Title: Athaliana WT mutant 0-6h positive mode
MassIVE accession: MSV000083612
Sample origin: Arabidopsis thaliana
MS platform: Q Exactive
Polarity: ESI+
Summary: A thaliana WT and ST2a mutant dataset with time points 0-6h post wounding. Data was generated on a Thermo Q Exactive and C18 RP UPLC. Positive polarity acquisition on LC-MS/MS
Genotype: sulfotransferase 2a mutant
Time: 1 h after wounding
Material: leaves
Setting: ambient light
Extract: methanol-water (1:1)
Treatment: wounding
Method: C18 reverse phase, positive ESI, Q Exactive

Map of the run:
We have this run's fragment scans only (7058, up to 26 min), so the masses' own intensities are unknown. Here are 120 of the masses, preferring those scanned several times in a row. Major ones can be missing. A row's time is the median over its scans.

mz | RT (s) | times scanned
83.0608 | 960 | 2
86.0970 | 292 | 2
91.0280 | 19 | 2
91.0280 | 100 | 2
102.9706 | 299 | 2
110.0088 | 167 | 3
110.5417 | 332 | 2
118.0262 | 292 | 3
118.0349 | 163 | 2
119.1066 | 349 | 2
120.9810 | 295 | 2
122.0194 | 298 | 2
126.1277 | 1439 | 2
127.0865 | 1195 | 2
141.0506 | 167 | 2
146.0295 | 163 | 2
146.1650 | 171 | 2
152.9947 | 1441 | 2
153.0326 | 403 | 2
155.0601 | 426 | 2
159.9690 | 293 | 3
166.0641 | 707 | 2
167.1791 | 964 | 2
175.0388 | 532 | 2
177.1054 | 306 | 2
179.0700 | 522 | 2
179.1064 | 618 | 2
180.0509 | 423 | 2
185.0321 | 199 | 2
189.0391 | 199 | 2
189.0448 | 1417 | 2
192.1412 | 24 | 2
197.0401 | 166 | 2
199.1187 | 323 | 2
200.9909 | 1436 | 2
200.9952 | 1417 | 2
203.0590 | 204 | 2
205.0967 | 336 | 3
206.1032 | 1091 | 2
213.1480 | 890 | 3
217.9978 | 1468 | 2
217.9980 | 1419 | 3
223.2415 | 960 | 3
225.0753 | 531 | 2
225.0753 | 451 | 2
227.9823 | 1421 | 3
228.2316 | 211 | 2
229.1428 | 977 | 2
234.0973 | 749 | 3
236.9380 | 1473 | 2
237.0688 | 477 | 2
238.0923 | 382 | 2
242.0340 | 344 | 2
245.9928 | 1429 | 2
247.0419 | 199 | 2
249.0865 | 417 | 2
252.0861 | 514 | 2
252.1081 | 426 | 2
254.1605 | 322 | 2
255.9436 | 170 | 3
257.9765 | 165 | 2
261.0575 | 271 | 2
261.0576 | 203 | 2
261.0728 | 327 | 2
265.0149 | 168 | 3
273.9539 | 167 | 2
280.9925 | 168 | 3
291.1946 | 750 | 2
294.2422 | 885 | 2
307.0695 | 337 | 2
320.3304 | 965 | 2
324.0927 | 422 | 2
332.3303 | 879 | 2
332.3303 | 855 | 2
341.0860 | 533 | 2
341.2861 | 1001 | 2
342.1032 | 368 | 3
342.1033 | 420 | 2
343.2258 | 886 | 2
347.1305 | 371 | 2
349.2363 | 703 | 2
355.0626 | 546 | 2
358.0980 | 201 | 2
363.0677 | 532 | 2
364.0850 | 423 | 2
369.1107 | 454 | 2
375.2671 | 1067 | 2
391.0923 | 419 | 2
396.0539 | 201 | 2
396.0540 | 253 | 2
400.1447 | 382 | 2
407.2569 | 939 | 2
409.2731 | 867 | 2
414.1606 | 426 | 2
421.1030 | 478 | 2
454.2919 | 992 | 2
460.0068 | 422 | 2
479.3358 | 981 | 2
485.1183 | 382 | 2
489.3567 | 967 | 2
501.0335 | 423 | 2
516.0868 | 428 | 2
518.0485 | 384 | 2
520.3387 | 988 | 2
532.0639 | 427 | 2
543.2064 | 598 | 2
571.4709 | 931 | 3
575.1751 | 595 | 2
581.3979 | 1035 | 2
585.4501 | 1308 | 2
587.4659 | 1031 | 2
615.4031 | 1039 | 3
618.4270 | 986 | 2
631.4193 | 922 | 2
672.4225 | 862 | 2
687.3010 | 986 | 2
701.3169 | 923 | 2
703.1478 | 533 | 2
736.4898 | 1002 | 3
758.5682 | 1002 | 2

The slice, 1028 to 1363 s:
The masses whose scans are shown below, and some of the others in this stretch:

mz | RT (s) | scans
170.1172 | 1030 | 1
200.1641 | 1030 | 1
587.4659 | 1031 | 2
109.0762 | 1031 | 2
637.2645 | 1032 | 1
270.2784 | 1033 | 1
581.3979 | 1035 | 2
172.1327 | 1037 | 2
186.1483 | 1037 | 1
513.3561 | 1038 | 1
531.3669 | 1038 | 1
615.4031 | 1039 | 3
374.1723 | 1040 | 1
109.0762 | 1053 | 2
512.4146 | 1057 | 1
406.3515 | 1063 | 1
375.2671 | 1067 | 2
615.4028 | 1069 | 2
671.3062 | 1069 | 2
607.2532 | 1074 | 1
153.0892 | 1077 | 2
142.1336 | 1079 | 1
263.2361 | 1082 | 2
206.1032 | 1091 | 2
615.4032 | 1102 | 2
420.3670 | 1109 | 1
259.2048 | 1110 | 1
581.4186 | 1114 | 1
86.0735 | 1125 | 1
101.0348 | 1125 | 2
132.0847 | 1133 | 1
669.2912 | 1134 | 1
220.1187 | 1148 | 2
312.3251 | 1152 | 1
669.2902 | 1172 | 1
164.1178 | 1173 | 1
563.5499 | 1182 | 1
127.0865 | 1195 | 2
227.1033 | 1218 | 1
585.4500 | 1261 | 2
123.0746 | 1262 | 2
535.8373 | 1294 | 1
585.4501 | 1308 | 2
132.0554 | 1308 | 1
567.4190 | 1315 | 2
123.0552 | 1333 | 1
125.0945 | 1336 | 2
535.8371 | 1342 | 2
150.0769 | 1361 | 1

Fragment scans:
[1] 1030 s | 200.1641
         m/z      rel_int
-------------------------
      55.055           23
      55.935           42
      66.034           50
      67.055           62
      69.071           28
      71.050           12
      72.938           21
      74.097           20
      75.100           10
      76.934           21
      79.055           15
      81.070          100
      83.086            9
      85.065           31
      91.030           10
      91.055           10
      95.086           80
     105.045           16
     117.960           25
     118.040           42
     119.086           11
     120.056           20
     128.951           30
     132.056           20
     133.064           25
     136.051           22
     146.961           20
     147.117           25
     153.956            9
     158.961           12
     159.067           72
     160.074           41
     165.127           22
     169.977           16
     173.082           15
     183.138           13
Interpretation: Tentative composition C11H22NO2+. The call may need more than this one scan.
Peak formulas, by exact mass:
- 55.055 = C4H7+
- 66.034 = C4H4N+
- 67.055 = C5H7+
- 69.071 = C5H9+
- 71.050 = C4H7O+
- 74.097 = C4H12N+
- 79.055 = C6H7+
- 81.070 = C6H9+
- 83.086 = C6H11+
- 85.065 = C5H9O+
- 91.055 = C7H7+
- 95.086 = C7H11+
- 119.086 = C9H11+
- 147.117 = C11H15+ (2 H2O + NH3 lost)
- 165.127 = C11H17O+ (H2O + NH3 lost)
- 183.138 = C11H19O2+ (NH3 lost)

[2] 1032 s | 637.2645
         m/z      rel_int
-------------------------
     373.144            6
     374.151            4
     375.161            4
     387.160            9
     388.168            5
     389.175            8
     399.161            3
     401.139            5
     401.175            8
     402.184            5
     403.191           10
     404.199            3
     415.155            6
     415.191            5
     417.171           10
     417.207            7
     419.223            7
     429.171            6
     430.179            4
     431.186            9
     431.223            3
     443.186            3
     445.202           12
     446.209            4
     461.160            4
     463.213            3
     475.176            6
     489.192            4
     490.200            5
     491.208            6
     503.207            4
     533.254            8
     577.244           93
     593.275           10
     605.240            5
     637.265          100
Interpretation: Likely formula C36H36N4O7 ([M+H]+, ion C36H37N4O7+). Likely class: Tetrapyrroles and derivatives.
Peak formulas, by exact mass:
- 373.144 = C24H21O4+
- 389.175 = C25H25O4+
- 401.175 = C26H25O4+
- 415.191 = C27H27O4+
- 461.160 = C27H25O7+
- 490.200 = C27H28N3O6+
- 577.244 = C34H33N4O5+ (C2H4O2 lost)
- 593.275 = C35H37N4O5+ (CO2 lost)
- 605.240 = C35H33N4O6+ (CH4O lost)
- 637.265 = C36H37N4O7+ (precursor)

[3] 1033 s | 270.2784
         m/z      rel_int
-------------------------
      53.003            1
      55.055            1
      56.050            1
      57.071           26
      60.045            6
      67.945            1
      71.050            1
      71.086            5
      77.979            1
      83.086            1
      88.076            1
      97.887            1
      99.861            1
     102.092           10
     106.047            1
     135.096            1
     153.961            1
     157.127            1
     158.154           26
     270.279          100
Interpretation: Likely formula C17H35NO ([M+H]+, ion C17H36NO+).
Peak formulas, by exact mass:
- 56.050 = C3H6N+
- 57.071 = C4H9+
- 60.045 = C2H6NO+
- 71.050 = C4H7O+
- 71.086 = C5H11+
- 83.086 = C6H11+
- 88.076 = C4H10NO+
- 102.092 = C5H12NO+
- 158.154 = C9H20NO+
- 270.279 = C17H36NO+ (precursor)
Chance of each structure for C17H35NO [M+H]+:
- N-(2-ethylhexyl)-3,5,5-trimethylhexanamide, CCCCC(CC)CNC(=O)CC(C)CC(C)(C)C, p=0.14
- CCCCCCCCNC(=O)CC(C)CC(C)(C)C (in silico), p=0.03
- something else, p=0.83

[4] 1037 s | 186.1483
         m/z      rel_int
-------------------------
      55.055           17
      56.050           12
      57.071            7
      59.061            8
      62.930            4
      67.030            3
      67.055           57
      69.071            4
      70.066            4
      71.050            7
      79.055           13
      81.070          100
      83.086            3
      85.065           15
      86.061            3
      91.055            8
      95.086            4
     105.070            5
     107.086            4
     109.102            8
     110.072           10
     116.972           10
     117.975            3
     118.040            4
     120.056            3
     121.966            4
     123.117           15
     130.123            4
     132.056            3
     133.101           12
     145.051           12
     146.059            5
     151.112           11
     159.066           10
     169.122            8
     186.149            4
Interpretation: Likely formula C10H19NO2 ([M+H]+, ion C10H20NO2+).
Peak formulas, by exact mass:
- 55.055 = C4H7+
- 56.050 = C3H6N+
- 57.071 = C4H9+
- 67.055 = C5H7+
- 69.071 = C5H9+
- 70.066 = C4H8N+
- 71.050 = C4H7O+
- 79.055 = C6H7+
- 81.070 = C6H9+
- 85.065 = C5H9O+
- 91.055 = C7H7+
- 105.070 = C8H9+
- 109.102 = C8H13+ (C2H7NO2 lost)
- 123.117 = C9H15+ (CH5NO2 lost)
- 130.123 = C7H16NO+ (C3H4O lost)
- 133.101 = C10H13+ (2 H2O + NH3 lost)
- 151.112 = C10H15O+ (H2O + NH3 lost)
- 169.122 = C10H17O2+ (NH3 lost)
- 186.149 = C10H20NO2+ (precursor)
Chance of each structure for C10H19NO2 [M+H]+:
- Atagabalin, CC1CC(CN)(CC(=O)O)CC1C, p=0.14
- 9-oxodecanamide, CC(=O)CCCCCCCC(N)=O, p=0.10
- 10-aminodec-4-enoic acid, NCCCCCC=CCCC(=O)O, p=0.05
- something else, p=0.71

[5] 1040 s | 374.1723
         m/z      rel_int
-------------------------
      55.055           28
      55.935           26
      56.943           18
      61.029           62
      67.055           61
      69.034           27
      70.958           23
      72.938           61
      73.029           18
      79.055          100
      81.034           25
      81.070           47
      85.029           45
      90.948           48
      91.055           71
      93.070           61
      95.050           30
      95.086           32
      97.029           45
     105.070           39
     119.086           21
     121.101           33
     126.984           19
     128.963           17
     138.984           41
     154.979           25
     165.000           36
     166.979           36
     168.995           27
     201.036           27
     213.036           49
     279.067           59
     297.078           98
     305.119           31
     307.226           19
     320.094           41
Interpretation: Low-mass fragments fit 121.101 C9H13+, 119.086 C9H11+, 105.070 C8H9+, 97.029 C5H5O2+, 95.086 C7H11+, 95.050 C6H7O+, 93.070 C7H9+, 91.055 C7H7+, 85.029 C4H5O2+, 81.070 C6H9+, 81.034 C5H5O+, 79.055 C6H7+, 73.029 C3H5O2+, 69.034 C4H5O+, 67.055 C5H7+, 61.029 C2H5O2+, 55.055 C4H7+.

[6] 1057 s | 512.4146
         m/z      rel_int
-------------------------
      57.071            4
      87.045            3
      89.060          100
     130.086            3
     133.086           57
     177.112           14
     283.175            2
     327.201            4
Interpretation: Tentatively Dodecylheptaglycol, CCCCCCCCCCCCOCCOCCOCCOCCOCCOCCOCCO or a related isomer (C26H54O8, [M+NH4]+). Likely class: Organooxygen compounds.
Peak formulas, by exact mass:
- 89.060 = C4H9O2+
- 133.086 = C6H13O3+
- 177.112 = C8H17O4+
Chance of each structure for C26H54O8 [M+NH4]+:
- Dodecylheptaglycol, CCCCCCCCCCCCOCCOCCOCCOCCOCCOCCOCCO, p=0.34
- something else, p=0.66

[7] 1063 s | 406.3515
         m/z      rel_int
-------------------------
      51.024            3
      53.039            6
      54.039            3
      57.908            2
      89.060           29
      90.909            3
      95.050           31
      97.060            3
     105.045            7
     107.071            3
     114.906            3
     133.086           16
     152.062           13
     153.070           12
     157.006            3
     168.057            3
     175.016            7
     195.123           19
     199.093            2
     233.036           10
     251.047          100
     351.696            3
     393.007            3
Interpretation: Low-mass fragments fit 133.086 C6H13O3+, 105.045 C6H5N2+, 95.050 C6H7O+, 89.060 C4H9O2+, 53.039 C4H5+.

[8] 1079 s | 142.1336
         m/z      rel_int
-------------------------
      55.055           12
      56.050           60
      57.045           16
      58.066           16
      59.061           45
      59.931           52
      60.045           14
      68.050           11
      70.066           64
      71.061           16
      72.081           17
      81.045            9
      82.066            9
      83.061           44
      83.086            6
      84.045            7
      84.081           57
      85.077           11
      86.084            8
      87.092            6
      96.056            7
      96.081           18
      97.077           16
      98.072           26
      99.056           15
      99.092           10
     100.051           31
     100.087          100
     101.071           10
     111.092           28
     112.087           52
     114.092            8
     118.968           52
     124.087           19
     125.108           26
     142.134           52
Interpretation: The ion is C7H16N3+.
Peak formulas, by exact mass:
- 55.055 = C4H7+ (C3H9N3 lost)
- 56.050 = C3H6N+ (C4H10N2 lost)
- 57.045 = C2H5N2+ (C5H11N lost)
- 58.066 = C3H8N+ (C4H8N2 lost)
- 59.061 = C2H7N2+ (C5H9N lost)
- 68.050 = C4H6N+ (C3H10N2 lost)
- 70.066 = C4H8N+ (C3H8N2 lost)
- 71.061 = C3H7N2+ (C4H9N lost)
- 72.081 = C4H10N+ (C3H6N2 lost)
- 82.066 = C5H8N+ (C2H8N2 lost)
- 83.061 = C4H7N2+ (C3H9N lost)
- 83.086 = C6H11+ (CH5N3 lost)
- 84.081 = C5H10N+ (C2H6N2 lost)
- 85.077 = C4H9N2+ (C3H7N lost)
- 87.092 = C4H11N2+ (C3H5N lost)
- 96.081 = C6H10N+ (CH6N2 lost)
- 97.077 = C5H9N2+ (C2H7N lost)
- 98.072 = C4H8N3+ (C3H8 lost)
- 99.092 = C5H11N2+ (C2H5N lost)
- 100.087 = C4H10N3+ (C3H6 lost)
- 111.092 = C6H11N2+ (CH5N lost)
- 112.087 = C5H10N3+ (C2H6 lost)
- 125.108 = C7H13N2+ (NH3 lost)
- 142.134 = C7H16N3+ (precursor)

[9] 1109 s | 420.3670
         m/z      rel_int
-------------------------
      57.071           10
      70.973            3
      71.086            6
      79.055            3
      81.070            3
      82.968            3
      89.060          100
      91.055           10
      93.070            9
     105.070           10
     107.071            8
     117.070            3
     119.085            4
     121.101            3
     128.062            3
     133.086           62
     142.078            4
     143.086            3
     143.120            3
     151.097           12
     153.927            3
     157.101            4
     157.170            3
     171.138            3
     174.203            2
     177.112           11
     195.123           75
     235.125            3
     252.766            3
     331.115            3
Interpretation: The ion is C23H50NO5+. Another ion of the same compound would help confirm this.
Peak formulas, by exact mass:
- 57.071 = C4H9+
- 71.086 = C5H11+
- 91.055 = C7H7+
- 93.070 = C7H9+
- 105.070 = C8H9+
- 107.071 = C4H11O3+
- 119.085 = C9H11+
- 151.097 = C6H15O4+
- 195.123 = C8H19O5+

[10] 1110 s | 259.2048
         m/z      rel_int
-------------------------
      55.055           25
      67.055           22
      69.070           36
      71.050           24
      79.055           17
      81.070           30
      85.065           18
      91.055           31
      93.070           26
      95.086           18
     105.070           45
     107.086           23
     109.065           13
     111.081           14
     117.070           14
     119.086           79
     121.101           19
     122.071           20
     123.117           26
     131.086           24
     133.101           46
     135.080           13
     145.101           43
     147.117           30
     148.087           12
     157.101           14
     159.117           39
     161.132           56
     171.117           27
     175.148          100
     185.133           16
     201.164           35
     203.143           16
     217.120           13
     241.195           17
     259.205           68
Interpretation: The ion is C18H27O+. Likely class: Prenol lipids.
Peak formulas, by exact mass:
- 55.055 = C4H7+
- 67.055 = C5H7+
- 69.070 = C5H9+
- 71.050 = C4H7O+
- 79.055 = C6H7+
- 81.070 = C6H9+
- 85.065 = C5H9O+
- 91.055 = C7H7+
- 93.070 = C7H9+
- 95.086 = C7H11+
- 105.070 = C8H9+
- 107.086 = C8H11+
- 109.065 = C7H9O+
- 111.081 = C7H11O+
- 117.070 = C9H9+
- 119.086 = C9H11+
- 121.101 = C9H13+
- 123.117 = C9H15+
- 131.086 = C10H11+
- 133.101 = C10H13+
- 135.080 = C9H11O+
- 145.101 = C11H13+
- 147.117 = C11H15+
- 157.101 = C12H13+
- 159.117 = C12H15+
- 161.132 = C12H17+ (C6H10O lost)
- 171.117 = C13H15+ (C5H12O lost)
- 175.148 = C13H19+ (C5H8O lost)
- 185.133 = C14H17+ (C4H10O lost)
- 201.164 = C15H21+ (C3H6O lost)
- 203.143 = C14H19O+ (C4H8 lost)
- 241.195 = C18H25+ (H2O lost)
- 259.205 = C18H27O+ (precursor)

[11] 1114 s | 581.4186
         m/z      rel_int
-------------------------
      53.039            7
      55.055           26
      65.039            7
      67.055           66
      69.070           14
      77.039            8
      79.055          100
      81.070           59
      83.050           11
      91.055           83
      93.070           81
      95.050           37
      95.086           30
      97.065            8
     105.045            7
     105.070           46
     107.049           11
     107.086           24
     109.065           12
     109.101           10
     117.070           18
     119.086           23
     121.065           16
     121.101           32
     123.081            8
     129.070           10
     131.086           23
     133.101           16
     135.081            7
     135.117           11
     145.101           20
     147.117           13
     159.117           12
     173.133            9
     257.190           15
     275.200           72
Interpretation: Formula candidates: C37H57O5+ 0.84. If C37H57O5+: fragment formulas: 275.200 C18H27O2+, 257.190 C18H25O+, 173.133 C13H17+, 159.117 C12H15+, 147.117 C11H15+, 145.101 C11H13+, 135.117 C10H15+, 135.081 C9H11O+, 133.101 C10H13+, 131.086 C10H11+, 129.070 C10H9+, 123.081 C8H11O+, 121.101 C9H13+, 121.065 C8H9O+, 119.086 C9H11+, 117.070 C9H9+, 109.101 C8H13+, 109.065 C7H9O+, 107.086 C8H11+, 107.049 C7H7O+, 105.070 C8H9+, 97.065 C6H9O+, 95.086 C7H11+, 95.050 C6H7O+, 93.070 C7H9+, 91.055 C7H7+, 83.050 C5H7O+, 81.070 C6H9+, 79.055 C6H7+, 77.039 C6H5+, 69.070 C5H9+, 67.055 C5H7+, 65.039 C5H5+, 55.055 C4H7+, 53.039 C4H5+.

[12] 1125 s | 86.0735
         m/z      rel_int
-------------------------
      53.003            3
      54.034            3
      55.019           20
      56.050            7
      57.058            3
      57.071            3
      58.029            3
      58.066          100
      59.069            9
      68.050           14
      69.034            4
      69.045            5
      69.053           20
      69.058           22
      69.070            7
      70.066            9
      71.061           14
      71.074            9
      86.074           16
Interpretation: Low-mass fragments fit 71.061 C3H7N2+, 69.070 C5H9+, 69.045 C3H5N2+, 58.066 C3H8N+, 56.050 C3H6N+.

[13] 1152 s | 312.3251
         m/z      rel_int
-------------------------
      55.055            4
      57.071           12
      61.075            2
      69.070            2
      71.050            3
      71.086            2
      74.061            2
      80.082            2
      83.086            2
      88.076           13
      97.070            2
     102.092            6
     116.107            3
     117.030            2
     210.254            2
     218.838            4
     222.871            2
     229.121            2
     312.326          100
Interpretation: Tentatively Icosanamide, CCCCCCCCCCCCCCCCCCCC(N)=O or a related isomer (C20H41NO, [M+H]+). Likely class: Fatty Acyls.
Peak formulas, by exact mass:
- 55.055 = C4H7+
- 57.071 = C4H9+
- 69.070 = C5H9+
- 71.050 = C4H7O+
- 71.086 = C5H11+
- 74.061 = C3H8NO+
- 83.086 = C6H11+
- 88.076 = C4H10NO+
- 102.092 = C5H12NO+
- 116.107 = C6H14NO+
- 312.326 = C20H42NO+ (precursor)
Chance of each structure for C20H41NO [M+H]+:
- Icosanamide, CCCCCCCCCCCCCCCCCCCC(N)=O, p=0.18
- something else, p=0.82

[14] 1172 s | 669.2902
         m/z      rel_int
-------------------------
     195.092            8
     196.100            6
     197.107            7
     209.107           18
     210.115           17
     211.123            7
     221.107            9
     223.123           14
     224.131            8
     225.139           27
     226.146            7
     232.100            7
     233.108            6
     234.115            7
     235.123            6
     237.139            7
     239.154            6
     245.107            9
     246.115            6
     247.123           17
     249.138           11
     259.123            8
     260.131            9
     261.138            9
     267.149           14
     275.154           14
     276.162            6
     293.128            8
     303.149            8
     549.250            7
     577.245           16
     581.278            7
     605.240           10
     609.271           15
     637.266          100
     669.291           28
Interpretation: Likely formula C37H40N4O8 ([M+H]+, ion C37H41N4O8+). Likely class: Tetrapyrroles and derivatives.
Peak formulas, by exact mass:
- 195.092 = C13H11N2+
- 197.107 = C13H13N2+
- 209.107 = C14H13N2+
- 210.115 = C14H14N2+•
- 211.123 = C14H15N2+
- 221.107 = C15H13N2+
- 223.123 = C15H15N2+
- 225.139 = C15H17N2+
- 233.108 = C16H13N2+
- 235.123 = C16H15N2+
- 237.139 = C16H17N2+
- 239.154 = C16H19N2+
- 245.107 = C17H13N2+
- 247.123 = C17H15N2+
- 249.138 = C17H17N2+
- 259.123 = C18H15N2+
- 261.138 = C18H17N2+
- 267.149 = C17H19N2O+
- 293.128 = C18H17N2O2+
- 303.149 = C20H19N2O+
- 577.245 = C34H33N4O5+ (C3H8O3 lost)
- 581.278 = C34H37N4O5+ (C3H4O3 lost)
- 605.240 = C35H33N4O6+
- 609.271 = C35H37N4O6+ (C2H4O2 lost)
- 637.266 = C36H37N4O7+ (CH4O lost)
- 669.291 = C37H41N4O8+ (precursor)
Chance of each structure for C37H40N4O8 [M+H]+:
- CCC1=C(C)C2=Cc3[nH]c(c(C)c3C(C)=O)C=C3N=C(C(=C(O)C(=O)OC)C4=NC(=CC1=N2)C(C)=C4C(=O)OC)C(CCC(=O)OC)C3C, p=0.26
- something else, p=0.74

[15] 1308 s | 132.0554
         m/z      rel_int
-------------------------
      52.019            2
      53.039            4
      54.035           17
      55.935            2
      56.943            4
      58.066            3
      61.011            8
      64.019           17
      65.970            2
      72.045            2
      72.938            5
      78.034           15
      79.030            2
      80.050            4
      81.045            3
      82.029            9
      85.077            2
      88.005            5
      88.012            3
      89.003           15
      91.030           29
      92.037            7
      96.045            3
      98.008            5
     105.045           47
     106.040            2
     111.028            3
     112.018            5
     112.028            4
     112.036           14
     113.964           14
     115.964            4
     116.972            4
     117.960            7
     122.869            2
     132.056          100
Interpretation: The ion is C7H6N3+.
Peak formulas, by exact mass:
- 52.019 = C3H2N+ (C4H4N2 lost)
- 54.035 = C3H4N+ (C4H2N2 lost)
- 64.019 = C4H2N+ (C3H4N2 lost)
- 78.034 = C5H4N+ (C2H2N2 lost)
- 91.030 = C5H3N2+ (C2H3N lost)
- 92.037 = C5H4N2+•
- 105.045 = C6H5N2+ (HCN lost)
- 106.040 = C5H4N3+ (C2H2 lost)
- 132.056 = C7H6N3+ (precursor)

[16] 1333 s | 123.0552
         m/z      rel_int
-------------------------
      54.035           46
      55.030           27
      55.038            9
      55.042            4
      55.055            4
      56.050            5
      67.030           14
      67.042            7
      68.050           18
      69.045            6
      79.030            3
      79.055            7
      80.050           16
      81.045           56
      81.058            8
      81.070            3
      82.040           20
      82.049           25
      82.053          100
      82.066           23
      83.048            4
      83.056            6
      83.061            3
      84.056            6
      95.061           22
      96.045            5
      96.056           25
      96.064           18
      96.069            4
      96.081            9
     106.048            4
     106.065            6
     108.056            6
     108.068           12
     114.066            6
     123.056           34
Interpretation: Likely formula C6H6N2O ([M+H]+, ion C6H7N2O+).
Peak formulas, by exact mass:
- 54.035 = C3H4N+ (C3H3NO lost)
- 55.030 = C2H3N2+ (C4H4O lost)
- 55.055 = C4H7+ (C2N2O lost)
- 56.050 = C3H6N+ (C3HNO lost)
- 67.030 = C3H3N2+ (C3H4O lost)
- 68.050 = C4H6N+ (C2HNO lost)
- 69.045 = C3H5N2+ (C3H2O lost)
- 80.050 = C5H6N+ (HNCO lost)
- 81.045 = C4H5N2+ (C2H2O lost)
- 95.061 = C5H7N2+ (CO lost)
- 96.045 = C5H6NO+ (HCN lost)
- 123.056 = C6H7N2O+ (precursor)

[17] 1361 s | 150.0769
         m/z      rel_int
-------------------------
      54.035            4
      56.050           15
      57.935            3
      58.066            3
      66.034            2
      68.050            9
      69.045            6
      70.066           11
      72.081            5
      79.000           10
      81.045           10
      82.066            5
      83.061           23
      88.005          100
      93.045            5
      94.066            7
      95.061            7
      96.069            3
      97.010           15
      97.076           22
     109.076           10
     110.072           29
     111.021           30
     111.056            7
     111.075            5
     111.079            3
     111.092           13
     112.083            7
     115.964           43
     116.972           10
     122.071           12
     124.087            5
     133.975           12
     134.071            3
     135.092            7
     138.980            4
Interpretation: Low-mass fragments fit 122.071 C6H8N3+, 111.092 C6H11N2+, 97.076 C5H9N2+, 95.061 C5H7N2+, 83.061 C4H7N2+, 82.066 C5H8N+, 81.045 C4H5N2+, 70.066 C4H8N+, 69.045 C3H5N2+, 56.050 C3H6N+.

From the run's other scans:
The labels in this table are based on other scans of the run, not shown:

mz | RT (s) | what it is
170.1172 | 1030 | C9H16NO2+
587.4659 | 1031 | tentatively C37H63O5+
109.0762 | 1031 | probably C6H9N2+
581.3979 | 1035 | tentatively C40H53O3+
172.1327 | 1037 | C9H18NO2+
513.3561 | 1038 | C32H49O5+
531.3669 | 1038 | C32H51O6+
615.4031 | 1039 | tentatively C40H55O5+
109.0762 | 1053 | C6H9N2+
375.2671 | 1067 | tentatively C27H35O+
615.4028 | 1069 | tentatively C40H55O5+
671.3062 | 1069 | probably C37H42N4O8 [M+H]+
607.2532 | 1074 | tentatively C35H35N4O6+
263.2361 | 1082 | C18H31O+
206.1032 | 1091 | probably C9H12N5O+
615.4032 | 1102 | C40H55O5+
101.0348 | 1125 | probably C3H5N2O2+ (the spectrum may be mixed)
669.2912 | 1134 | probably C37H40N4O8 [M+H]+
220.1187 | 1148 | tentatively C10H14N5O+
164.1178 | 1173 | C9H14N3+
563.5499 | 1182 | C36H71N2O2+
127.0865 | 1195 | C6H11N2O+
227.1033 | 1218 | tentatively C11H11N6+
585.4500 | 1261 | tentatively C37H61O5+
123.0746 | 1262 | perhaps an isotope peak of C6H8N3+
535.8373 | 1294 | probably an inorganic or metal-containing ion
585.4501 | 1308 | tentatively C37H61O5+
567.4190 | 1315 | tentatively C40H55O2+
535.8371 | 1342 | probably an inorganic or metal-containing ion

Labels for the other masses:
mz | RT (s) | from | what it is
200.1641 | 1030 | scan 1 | tentatively C11H22NO2+
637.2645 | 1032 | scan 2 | probably C36H36N4O7 [M+H]+
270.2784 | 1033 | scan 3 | probably C17H35NO [M+H]+
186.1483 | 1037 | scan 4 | probably C10H19NO2 [M+H]+
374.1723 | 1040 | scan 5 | not assigned
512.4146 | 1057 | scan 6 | tentatively Dodecylheptaglycol or an isomer, C26H54O8 [M+NH4]+, usually a lab contaminant
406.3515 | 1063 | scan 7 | not assigned
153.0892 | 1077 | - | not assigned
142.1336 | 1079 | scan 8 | C7H16N3+
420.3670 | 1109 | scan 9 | probably C23H50NO5+
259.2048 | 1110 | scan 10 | C18H27O+
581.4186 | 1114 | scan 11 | not assigned
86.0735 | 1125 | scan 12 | not assigned
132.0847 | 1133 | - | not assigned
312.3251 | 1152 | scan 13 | tentatively Icosanamide or an isomer, C20H41NO [M+H]+
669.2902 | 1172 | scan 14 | probably C37H40N4O8 [M+H]+
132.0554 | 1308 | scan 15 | C7H6N3+
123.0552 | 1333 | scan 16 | probably C6H6N2O [M+H]+
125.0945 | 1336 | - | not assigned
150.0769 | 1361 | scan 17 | not assigned